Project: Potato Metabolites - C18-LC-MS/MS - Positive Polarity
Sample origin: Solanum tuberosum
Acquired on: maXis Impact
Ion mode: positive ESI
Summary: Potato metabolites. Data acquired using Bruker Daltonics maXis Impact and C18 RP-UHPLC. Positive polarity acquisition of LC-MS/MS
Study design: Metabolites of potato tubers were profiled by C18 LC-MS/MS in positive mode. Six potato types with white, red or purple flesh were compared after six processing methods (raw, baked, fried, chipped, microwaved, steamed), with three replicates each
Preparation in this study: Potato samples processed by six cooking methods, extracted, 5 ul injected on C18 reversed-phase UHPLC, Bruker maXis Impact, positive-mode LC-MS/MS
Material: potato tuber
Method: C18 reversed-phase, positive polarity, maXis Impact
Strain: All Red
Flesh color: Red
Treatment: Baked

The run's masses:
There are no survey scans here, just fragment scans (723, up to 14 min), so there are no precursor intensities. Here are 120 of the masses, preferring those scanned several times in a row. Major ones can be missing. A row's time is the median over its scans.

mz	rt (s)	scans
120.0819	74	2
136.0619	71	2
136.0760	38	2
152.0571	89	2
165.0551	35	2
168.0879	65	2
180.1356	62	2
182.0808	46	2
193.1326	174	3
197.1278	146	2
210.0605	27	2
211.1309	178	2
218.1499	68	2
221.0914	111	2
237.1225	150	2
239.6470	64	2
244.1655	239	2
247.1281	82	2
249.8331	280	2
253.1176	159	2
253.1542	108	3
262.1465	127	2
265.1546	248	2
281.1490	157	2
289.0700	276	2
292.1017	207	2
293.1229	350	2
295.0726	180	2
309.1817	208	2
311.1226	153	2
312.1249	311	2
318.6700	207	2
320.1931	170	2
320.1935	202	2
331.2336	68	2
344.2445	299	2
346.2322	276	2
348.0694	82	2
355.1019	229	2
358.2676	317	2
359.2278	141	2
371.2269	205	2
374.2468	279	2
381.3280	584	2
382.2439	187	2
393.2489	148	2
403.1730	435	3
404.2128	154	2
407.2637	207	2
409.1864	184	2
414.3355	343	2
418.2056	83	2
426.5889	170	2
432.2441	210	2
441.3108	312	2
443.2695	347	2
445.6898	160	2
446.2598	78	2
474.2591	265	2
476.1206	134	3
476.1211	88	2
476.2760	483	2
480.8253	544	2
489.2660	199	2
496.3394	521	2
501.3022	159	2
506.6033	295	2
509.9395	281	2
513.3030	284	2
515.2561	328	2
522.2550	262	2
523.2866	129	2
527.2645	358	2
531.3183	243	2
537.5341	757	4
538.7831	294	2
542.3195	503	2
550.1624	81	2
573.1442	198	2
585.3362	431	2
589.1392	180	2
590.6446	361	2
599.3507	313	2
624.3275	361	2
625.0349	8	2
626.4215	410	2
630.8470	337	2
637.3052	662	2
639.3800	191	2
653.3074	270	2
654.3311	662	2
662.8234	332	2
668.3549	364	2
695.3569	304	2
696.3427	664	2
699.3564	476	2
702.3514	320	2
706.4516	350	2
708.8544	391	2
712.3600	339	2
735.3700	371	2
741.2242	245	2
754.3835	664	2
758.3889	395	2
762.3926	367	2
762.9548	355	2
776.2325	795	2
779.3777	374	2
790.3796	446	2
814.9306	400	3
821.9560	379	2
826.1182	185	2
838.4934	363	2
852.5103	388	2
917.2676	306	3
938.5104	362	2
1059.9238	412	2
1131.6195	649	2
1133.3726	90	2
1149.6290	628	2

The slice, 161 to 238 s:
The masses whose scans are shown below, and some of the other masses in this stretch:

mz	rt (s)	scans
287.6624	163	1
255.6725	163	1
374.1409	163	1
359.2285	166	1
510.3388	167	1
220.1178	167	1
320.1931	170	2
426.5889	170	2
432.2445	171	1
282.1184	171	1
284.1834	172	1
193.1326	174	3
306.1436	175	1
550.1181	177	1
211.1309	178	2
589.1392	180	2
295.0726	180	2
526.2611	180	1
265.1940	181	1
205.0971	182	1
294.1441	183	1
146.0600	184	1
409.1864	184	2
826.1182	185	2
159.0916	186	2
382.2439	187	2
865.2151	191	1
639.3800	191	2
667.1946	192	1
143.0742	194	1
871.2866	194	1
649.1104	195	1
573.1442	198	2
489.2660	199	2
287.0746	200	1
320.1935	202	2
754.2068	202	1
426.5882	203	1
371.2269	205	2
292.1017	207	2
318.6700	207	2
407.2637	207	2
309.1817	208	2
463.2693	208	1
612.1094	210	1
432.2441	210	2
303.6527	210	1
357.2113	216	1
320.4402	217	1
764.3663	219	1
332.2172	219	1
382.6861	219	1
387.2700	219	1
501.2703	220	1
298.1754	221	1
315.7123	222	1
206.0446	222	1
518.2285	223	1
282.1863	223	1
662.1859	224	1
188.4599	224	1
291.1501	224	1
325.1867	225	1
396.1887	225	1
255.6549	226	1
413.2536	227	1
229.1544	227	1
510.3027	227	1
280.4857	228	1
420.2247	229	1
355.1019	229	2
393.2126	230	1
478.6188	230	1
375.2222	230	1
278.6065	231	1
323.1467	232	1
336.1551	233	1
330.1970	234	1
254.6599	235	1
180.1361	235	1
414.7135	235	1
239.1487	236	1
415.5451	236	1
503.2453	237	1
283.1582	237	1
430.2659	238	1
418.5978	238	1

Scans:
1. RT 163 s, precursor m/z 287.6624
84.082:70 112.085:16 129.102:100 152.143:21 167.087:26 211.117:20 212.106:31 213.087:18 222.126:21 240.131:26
Unknown.

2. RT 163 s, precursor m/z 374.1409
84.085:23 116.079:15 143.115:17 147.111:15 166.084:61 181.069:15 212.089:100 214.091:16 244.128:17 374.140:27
Precursor loses C6H10O5 to 212.089.

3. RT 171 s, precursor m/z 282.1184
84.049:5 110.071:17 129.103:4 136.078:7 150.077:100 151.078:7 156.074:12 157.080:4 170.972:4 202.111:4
Composition C11H16N5O4+; not identified further. Likely class: Purine nucleosides.
Fragment ions:
  110.071 = C5H8N3+

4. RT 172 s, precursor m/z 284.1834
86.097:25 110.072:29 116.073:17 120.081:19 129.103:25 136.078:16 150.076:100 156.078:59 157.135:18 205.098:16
By mass alone: 86.097 C5H12N+. Tentative formulas, best first: C15H26NO4+, score 0.12.

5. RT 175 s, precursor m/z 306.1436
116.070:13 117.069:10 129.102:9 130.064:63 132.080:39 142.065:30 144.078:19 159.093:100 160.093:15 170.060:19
C15H20N3O4+; most likely C15H19N3O4 as [M+H]+. No structure assigned. Likely class: Carboxylic acids and derivatives.
Candidates for C15H19N3O4 [M+H]+, with the chance of each:
  0.13 NC(Cc1c[nH]c2ccccc12)C(=O)NC(CCO)C(=O)O
  0.10 tryptophylthreonine, CC(O)C(NC(=O)C(N)Cc1c[nH]c2ccccc12)C(=O)O
  0.06 CC(CO)(NC(=O)C(N)Cc1c[nH]c2ccccc12)C(=O)O (in silico)
  0.71 something else
Fragment ions:
  116.070 = C5H10NO2+
  117.069 = C9H9+
  132.080 = C9H10N+
  142.065 = C10H8N+
  159.093 = C10H11N2+
  170.060 = C11H8NO+

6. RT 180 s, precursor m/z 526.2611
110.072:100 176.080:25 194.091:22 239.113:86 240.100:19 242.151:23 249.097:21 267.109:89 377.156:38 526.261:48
C22H36N7O8+; most likely C22H35N7O8 as [M+H]+. No structure assigned. Likely class: Polypeptides.
Candidates for C22H35N7O8 [M+H]+, with the chance of each:
  0.09 CC(C)CC(NC(=O)C(CCC(N)=O)NC(=O)C(CCC(=O)O)NC(=O)C(N)Cc1cnc[nH]1)C(=O)O (in silico)
  0.05 CCC(C)C(NC(=O)C(CCC(N)=O)NC(=O)C(CCC(=O)O)NC(=O)C(N)Cc1cnc[nH]1)C(=O)O (in silico)
  0.86 something else
Fragment ions:
  110.072 = C5H8N3+
  242.151 = C11H20N3O3+
  377.156 = C16H21N6O5+
  526.261 = C22H36N7O8+ (precursor)

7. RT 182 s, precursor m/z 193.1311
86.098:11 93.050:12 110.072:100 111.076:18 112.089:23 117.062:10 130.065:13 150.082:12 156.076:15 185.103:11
Unknown.

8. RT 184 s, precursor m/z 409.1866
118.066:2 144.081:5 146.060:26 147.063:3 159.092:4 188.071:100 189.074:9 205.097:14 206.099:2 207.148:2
Composition C22H25N4O4+; not identified further. Likely class: Indoles and derivatives.
Fragment ions:
  144.081 = C10H10N+
  146.060 = C9H8NO+
  159.092 = C10H11N2+
  188.071 = C11H10NO2+
  205.097 = C11H13N2O2+

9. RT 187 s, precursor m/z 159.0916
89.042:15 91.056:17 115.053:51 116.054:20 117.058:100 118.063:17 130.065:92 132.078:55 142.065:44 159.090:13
C10H11N2+; most likely C10H10N2 as [M+H]+. No structure assigned. Likely class: Indoles and derivatives.
Candidates for C10H10N2 [M+H]+, with the chance of each:
  0.39 1,2,3,4-tetrahydropyrrolo[2,3-b]indole, c1ccc2c3c([nH]c2c1)NCC3
  0.10 3-(aziridin-2-yl)-1H-indole, c1ccc2c(C3CN3)c[nH]c2c1
  0.06 2-(1H-indol-3-yl)ethanimine, N=CCc1c[nH]c2ccccc12
  0.45 something else
Fragment ions:
  115.053 = C9H7+
  117.058 = C8H7N+•
  130.065 = C9H8N+
  142.065 = C10H8N+

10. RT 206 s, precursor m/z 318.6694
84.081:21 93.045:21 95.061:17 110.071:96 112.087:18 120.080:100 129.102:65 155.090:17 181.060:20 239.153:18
By mass alone: 95.061 C5H7N2+, 93.045 C5H5N2+, 84.081 C5H10N+.

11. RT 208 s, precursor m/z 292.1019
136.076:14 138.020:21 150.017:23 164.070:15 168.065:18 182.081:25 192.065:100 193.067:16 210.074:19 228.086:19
C11H18NO8+; most likely C11H17NO8 as [M+H]+. No structure assigned. Likely class: Carboxylic acids and derivatives.
Candidates for C11H17NO8 [M+H]+, with the chance of each:
  0.10 CC(C)C(NC(=O)CC(O)(CC(=O)O)C(=O)O)C(=O)O (in silico)
  0.08 CC(C)C(NC(=O)C(O)(CC(=O)O)CC(=O)O)C(=O)O (in silico)
  0.82 something else
Fragment ions:
  136.076 = C8H10NO+
  164.070 = C9H10NO2+
  168.065 = C8H10NO3+
  182.081 = C9H12NO3+
  192.065 = C10H10NO3+
  228.086 = C10H14NO5+

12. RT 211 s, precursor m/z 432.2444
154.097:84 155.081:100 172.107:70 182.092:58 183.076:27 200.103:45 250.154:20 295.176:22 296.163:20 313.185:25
C18H34N5O7+; most likely C18H33N5O7 as [M+H]+. No structure assigned.
Candidates for C18H33N5O7 [M+H]+, with the chance of each:
  0.12 CC(C)CC(NC(=O)C(C)NC(=O)C(N)CCC(N)=O)C(=O)NC(C(=O)O)C(C)O (in silico)
  0.04 CCC(C)C(NC(=O)C(C)NC(=O)C(N)CCC(N)=O)C(=O)NC(C(=O)O)C(C)O (in silico)
  0.84 something else
Fragment ions:
  154.097 = C7H12N3O+
  155.081 = C7H11N2O2+
  172.107 = C7H14N3O2+
  182.092 = C8H12N3O2+
  183.076 = C8H11N2O3+
  200.103 = C8H14N3O3+
  250.154 = C13H20N3O2+

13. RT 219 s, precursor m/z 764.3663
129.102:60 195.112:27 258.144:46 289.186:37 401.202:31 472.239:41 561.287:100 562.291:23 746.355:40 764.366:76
C31H54N7O15+; most likely C31H53N7O15 as [M+H]+. No structure assigned. Likely class: Polypeptides.
Candidates for C31H53N7O15 [M+H]+, with the chance of each:
  0.52 CC(=O)NC1C(O)OC(CO)C(O)C1OC(C)C(=O)NC(C)C(=O)NC(CCC(=O)NC(CCCCN)C(=O)NC(C)C(=O)NC(C)C(=O)O)C(=O)O
  0.48 something else
Fragment ions:
  195.112 = C10H15N2O2+
  258.144 = C11H20N3O4+
  746.355 = C31H52N7O14+
  764.366 = C31H54N7O15+ (precursor)

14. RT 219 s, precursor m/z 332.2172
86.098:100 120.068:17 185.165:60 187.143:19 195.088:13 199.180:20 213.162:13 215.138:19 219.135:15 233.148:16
Ion formula probably C15H30N3O5+.
Candidates for C15H29N3O5 [M+H]+, with the chance of each:
  0.14 Ile-Val-Thr, CCC(C)C(N)C(=O)NC(C(=O)NC(C(=O)O)C(C)O)C(C)C
  0.08 Leu-Val-Thr, CC(C)CC(N)C(=O)NC(C(=O)NC(C(=O)O)C(C)O)C(C)C
  0.06 Ile-Leu-Ser, CCC(C)C(N)C(=O)NC(CC(C)C)C(=O)NC(CO)C(=O)O
  0.03 Leu-Ile-Ser, CCC(C)C(NC(=O)C(N)CC(C)C)C(=O)NC(CO)C(=O)O
  0.69 something else
Fragment ions:
  185.165 = C10H21N2O+
  187.143 = C9H19N2O2+
  199.180 = C11H23N2O+
  215.138 = C10H19N2O3+
  219.135 = C9H19N2O4+

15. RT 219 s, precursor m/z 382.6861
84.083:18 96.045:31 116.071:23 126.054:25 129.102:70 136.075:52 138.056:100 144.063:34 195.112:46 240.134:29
By mass alone: 138.056 C7H8NO2+, 116.071 C5H10NO2+.

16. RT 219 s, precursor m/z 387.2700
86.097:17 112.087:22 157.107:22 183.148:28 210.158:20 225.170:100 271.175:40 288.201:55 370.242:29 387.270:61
C17H35N6O4+; most likely C17H34N6O4 as [M+H]+. No structure assigned.
Fragment ions:
  86.097 = C5H12N+
  112.087 = C5H10N3+
  210.158 = C9H18N6+•
  225.170 = C11H21N4O+
  271.175 = C12H23N4O3+
  288.201 = C12H26N5O3+
  387.270 = C17H35N6O4+ (precursor)

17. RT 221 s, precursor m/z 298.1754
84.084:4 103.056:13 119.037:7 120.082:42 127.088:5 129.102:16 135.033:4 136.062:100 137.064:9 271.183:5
By mass alone: 127.088 C6H11N2O+, 103.056 C8H7+. Tentative formulas, best first: C14H24N3O4+, score 0.37.

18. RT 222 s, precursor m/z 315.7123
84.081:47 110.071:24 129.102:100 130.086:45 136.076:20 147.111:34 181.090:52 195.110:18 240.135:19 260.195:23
By mass alone: 84.081 C5H10N+.

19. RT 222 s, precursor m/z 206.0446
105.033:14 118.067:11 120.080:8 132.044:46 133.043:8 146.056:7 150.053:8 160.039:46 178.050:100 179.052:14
[M+H]+ of C10H7NO4; best candidate, uncertain: xanthurenic acid, O=C(O)c1cc(O)c2cccc(O)c2n1. Likely class: Quinolines and derivatives. This scan alone may not settle the call.
Candidates for C10H7NO4 [M+H]+, with the chance of each:
  0.69 xanthurenic acid, O=C(O)c1cc(O)c2cccc(O)c2n1
  0.31 something else
Fragment ions:
  105.033 = C7H5O+
  132.044 = C8H6NO+
  160.039 = C9H6NO2+
  178.050 = C9H8NO3+

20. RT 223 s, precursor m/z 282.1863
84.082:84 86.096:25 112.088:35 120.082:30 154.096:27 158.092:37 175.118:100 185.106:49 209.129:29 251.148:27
By mass alone: 86.096 C5H12N+.

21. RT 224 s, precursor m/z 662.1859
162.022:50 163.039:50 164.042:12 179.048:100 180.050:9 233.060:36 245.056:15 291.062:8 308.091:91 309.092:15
C26H36N3O15S+; most likely C26H35N3O15S as [M+H]+. No structure assigned. Likely class: Carboxylic acids and derivatives.
Fragment ions:
  162.022 = C5H8NO3S+
  163.039 = C9H7O3+
  245.056 = C12H9N2O4+
  291.062 = C13H11N2O6+

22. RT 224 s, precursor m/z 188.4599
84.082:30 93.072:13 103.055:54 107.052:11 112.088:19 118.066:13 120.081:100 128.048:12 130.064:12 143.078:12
Unknown.

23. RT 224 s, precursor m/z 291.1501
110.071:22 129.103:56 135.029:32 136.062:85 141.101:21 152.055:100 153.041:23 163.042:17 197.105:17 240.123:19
No confident match or formula.

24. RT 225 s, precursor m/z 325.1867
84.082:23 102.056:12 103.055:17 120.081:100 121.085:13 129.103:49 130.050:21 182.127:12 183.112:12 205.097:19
By mass alone: 130.050 C5H8NO3+, 103.055 C8H7+, 102.056 C4H8NO2+. Tentative formulas, best first: C15H25N4O4+, score 0.12.

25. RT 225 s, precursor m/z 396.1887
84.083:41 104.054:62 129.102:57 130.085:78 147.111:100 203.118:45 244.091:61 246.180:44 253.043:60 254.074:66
No confident match or formula.

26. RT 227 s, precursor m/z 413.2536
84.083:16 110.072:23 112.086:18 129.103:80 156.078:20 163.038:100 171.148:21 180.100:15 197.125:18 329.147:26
Unassigned.

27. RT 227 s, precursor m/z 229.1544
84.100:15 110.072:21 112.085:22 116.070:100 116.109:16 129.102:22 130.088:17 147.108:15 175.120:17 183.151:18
C11H21N2O3+; most likely C11H20N2O3 as [M+H]+. No structure assigned.

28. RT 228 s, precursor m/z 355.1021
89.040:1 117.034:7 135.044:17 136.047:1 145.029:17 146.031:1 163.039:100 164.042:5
Level 2: Chlorogenic Acid | C16H18O9 | [M+H]+ | O=C(C=Cc1ccc(O)c(O)c1)OC1CC(O)(C(=O)O)CC(O)C1O Alternative with the same formula: Cryptochlorogenic acid (O=C(C=Cc1ccc(O)c(O)c1)OC1C(O)CC(O)(C(=O)O)CC1O). Compound class: Organic oxygen compounds / Organooxygen compounds.
Fragment ions:
  89.040 = C7H5+
  117.034 = C8H5O+
  135.044 = C8H7O2+
  145.029 = C9H5O2+
  163.039 = C9H7O3+

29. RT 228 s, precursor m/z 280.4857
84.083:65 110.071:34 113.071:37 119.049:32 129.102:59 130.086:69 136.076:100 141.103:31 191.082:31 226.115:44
Unassigned.

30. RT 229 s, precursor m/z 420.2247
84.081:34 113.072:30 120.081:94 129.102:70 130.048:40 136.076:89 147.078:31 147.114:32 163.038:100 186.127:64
By mass alone: 113.072 C5H9N2O+, 84.081 C5H10N+.

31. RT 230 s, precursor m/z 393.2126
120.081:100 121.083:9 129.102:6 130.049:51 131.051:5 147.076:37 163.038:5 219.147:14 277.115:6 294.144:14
[M+H]+ of C19H28N4O5; a weak lead is Val-Phe-Gln, CC(C)C(N)C(=O)NC(Cc1ccccc1)C(=O)NC(CCC(N)=O)C(=O)O or something close to it. Likely class: Polypeptides.
Fragment ions:
  130.049 = C5H8NO3+
  147.076 = C5H11N2O3+
  163.038 = C9H7O3+
  294.144 = C14H20N3O4+

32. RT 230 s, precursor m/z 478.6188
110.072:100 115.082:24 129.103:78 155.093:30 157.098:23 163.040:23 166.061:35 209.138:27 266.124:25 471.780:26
Unassigned.

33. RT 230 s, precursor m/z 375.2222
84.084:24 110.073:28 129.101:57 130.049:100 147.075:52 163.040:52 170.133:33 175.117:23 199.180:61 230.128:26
No confident match or formula.

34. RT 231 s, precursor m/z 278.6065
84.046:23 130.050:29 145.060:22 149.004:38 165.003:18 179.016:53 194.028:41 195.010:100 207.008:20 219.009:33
No annotation.

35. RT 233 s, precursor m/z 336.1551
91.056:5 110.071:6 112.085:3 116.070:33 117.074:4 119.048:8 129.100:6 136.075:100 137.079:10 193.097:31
[M+H]+ of C16H21N3O5; a weak lead is Gly-Tyr-Pro, NCC(=O)NC(Cc1ccc(O)cc1)C(=O)N1CCCC1C(=O)O or something close to it. Likely class: Carboxylic acids and derivatives.
Candidates for C16H21N3O5 [M+H]+, with the chance of each:
  0.43 Gly-Tyr-Pro, NCC(=O)NC(Cc1ccc(O)cc1)C(=O)N1CCCC1C(=O)O
  0.05 Tyr-Gly-Pro, NC(Cc1ccc(O)cc1)C(=O)NCC(=O)N1CCCC1C(=O)O
  0.52 something else
Fragment ions:
  110.071 = C5H8N3+
  116.070 = C5H10NO2+
  136.075 = C8H10NO+
  193.097 = C10H13N2O2+

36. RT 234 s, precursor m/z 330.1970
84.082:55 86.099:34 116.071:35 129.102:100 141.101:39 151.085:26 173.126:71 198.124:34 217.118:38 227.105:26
By mass alone: 116.071 C5H10NO2+, 84.082 C5H10N+.

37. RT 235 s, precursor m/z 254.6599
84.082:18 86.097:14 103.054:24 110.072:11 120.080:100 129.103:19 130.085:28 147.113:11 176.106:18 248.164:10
Unassigned.

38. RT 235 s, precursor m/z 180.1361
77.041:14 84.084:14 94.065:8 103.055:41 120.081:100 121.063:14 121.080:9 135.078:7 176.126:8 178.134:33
Precursor loses C3H9N to 121.063.

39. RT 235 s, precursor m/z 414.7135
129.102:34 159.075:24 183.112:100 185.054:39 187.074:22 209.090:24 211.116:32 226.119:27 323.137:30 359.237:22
No confident match or formula.

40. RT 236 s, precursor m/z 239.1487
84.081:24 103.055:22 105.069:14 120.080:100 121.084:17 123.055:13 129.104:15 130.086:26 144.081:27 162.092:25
The ion at 120.080 would be the monomer if this is a proton-bound dimer. By mass alone: 84.081 C5H10N+.

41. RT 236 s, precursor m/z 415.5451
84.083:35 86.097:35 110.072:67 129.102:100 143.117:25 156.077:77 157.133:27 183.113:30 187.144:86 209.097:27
By mass alone: 86.097 C5H12N+.

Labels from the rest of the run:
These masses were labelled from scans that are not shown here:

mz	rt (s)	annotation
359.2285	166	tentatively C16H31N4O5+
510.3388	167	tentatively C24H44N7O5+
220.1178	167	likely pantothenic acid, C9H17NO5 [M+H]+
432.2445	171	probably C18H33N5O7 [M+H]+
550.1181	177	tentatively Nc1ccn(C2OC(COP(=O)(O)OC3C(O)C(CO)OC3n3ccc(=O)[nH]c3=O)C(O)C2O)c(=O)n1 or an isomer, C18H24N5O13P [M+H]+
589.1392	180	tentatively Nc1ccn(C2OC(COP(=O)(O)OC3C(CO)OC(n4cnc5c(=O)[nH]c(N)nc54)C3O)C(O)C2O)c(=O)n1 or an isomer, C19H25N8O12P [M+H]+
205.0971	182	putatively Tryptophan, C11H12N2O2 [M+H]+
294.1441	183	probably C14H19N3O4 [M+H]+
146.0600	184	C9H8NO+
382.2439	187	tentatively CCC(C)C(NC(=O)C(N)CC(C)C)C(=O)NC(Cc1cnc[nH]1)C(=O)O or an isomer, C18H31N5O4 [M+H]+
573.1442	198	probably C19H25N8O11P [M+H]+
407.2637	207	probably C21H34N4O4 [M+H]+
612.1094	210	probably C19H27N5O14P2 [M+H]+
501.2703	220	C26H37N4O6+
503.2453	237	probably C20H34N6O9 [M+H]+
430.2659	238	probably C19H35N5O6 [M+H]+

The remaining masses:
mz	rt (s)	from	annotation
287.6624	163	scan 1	not assigned
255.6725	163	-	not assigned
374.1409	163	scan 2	not assigned
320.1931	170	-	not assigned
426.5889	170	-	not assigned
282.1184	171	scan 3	C11H16N5O4+
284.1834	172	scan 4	not assigned
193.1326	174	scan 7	not assigned
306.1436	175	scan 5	probably C15H19N3O4 [M+H]+
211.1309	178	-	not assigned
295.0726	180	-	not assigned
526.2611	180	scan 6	probably C22H35N7O8 [M+H]+
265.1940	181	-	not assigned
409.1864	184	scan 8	C22H25N4O4+
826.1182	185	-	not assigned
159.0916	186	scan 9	probably C10H10N2 [M+H]+
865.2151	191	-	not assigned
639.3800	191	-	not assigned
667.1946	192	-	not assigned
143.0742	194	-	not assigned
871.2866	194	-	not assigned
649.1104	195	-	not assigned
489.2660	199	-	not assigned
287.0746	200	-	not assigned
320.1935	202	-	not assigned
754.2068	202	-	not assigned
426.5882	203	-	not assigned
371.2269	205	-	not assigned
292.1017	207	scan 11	probably C11H17NO8 [M+H]+
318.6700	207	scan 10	not assigned
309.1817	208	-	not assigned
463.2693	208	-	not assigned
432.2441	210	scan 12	probably C18H33N5O7 [M+H]+
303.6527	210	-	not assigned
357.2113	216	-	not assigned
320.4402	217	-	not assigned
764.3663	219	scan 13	probably C31H53N7O15 [M+H]+
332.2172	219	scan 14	tentatively C15H30N3O5+
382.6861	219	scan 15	not assigned
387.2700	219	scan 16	probably C17H34N6O4 [M+H]+
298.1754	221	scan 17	not assigned
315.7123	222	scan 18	not assigned
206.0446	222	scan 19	tentatively xanthurenic acid, C10H7NO4 [M+H]+
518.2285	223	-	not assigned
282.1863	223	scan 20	not assigned
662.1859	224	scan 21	probably C26H35N3O15S [M+H]+
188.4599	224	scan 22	not assigned
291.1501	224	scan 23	not assigned
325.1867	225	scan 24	not assigned
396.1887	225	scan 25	not assigned
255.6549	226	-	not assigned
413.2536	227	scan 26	not assigned
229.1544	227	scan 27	probably C11H20N2O3 [M+H]+
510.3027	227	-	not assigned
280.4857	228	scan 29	not assigned
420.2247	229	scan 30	not assigned
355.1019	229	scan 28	putatively Chlorogenic Acid or an isomer, C16H18O9 [M+H]+
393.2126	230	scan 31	tentatively Val-Phe-Gln or an isomer, C19H28N4O5 [M+H]+
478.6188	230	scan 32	not assigned
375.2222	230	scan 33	not assigned
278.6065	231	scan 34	not assigned
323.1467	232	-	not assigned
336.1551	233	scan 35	tentatively Gly-Tyr-Pro or an isomer, C16H21N3O5 [M+H]+
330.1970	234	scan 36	not assigned
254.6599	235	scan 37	not assigned
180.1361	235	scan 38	not assigned
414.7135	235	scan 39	not assigned
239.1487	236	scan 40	not assigned
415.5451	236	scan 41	not assigned
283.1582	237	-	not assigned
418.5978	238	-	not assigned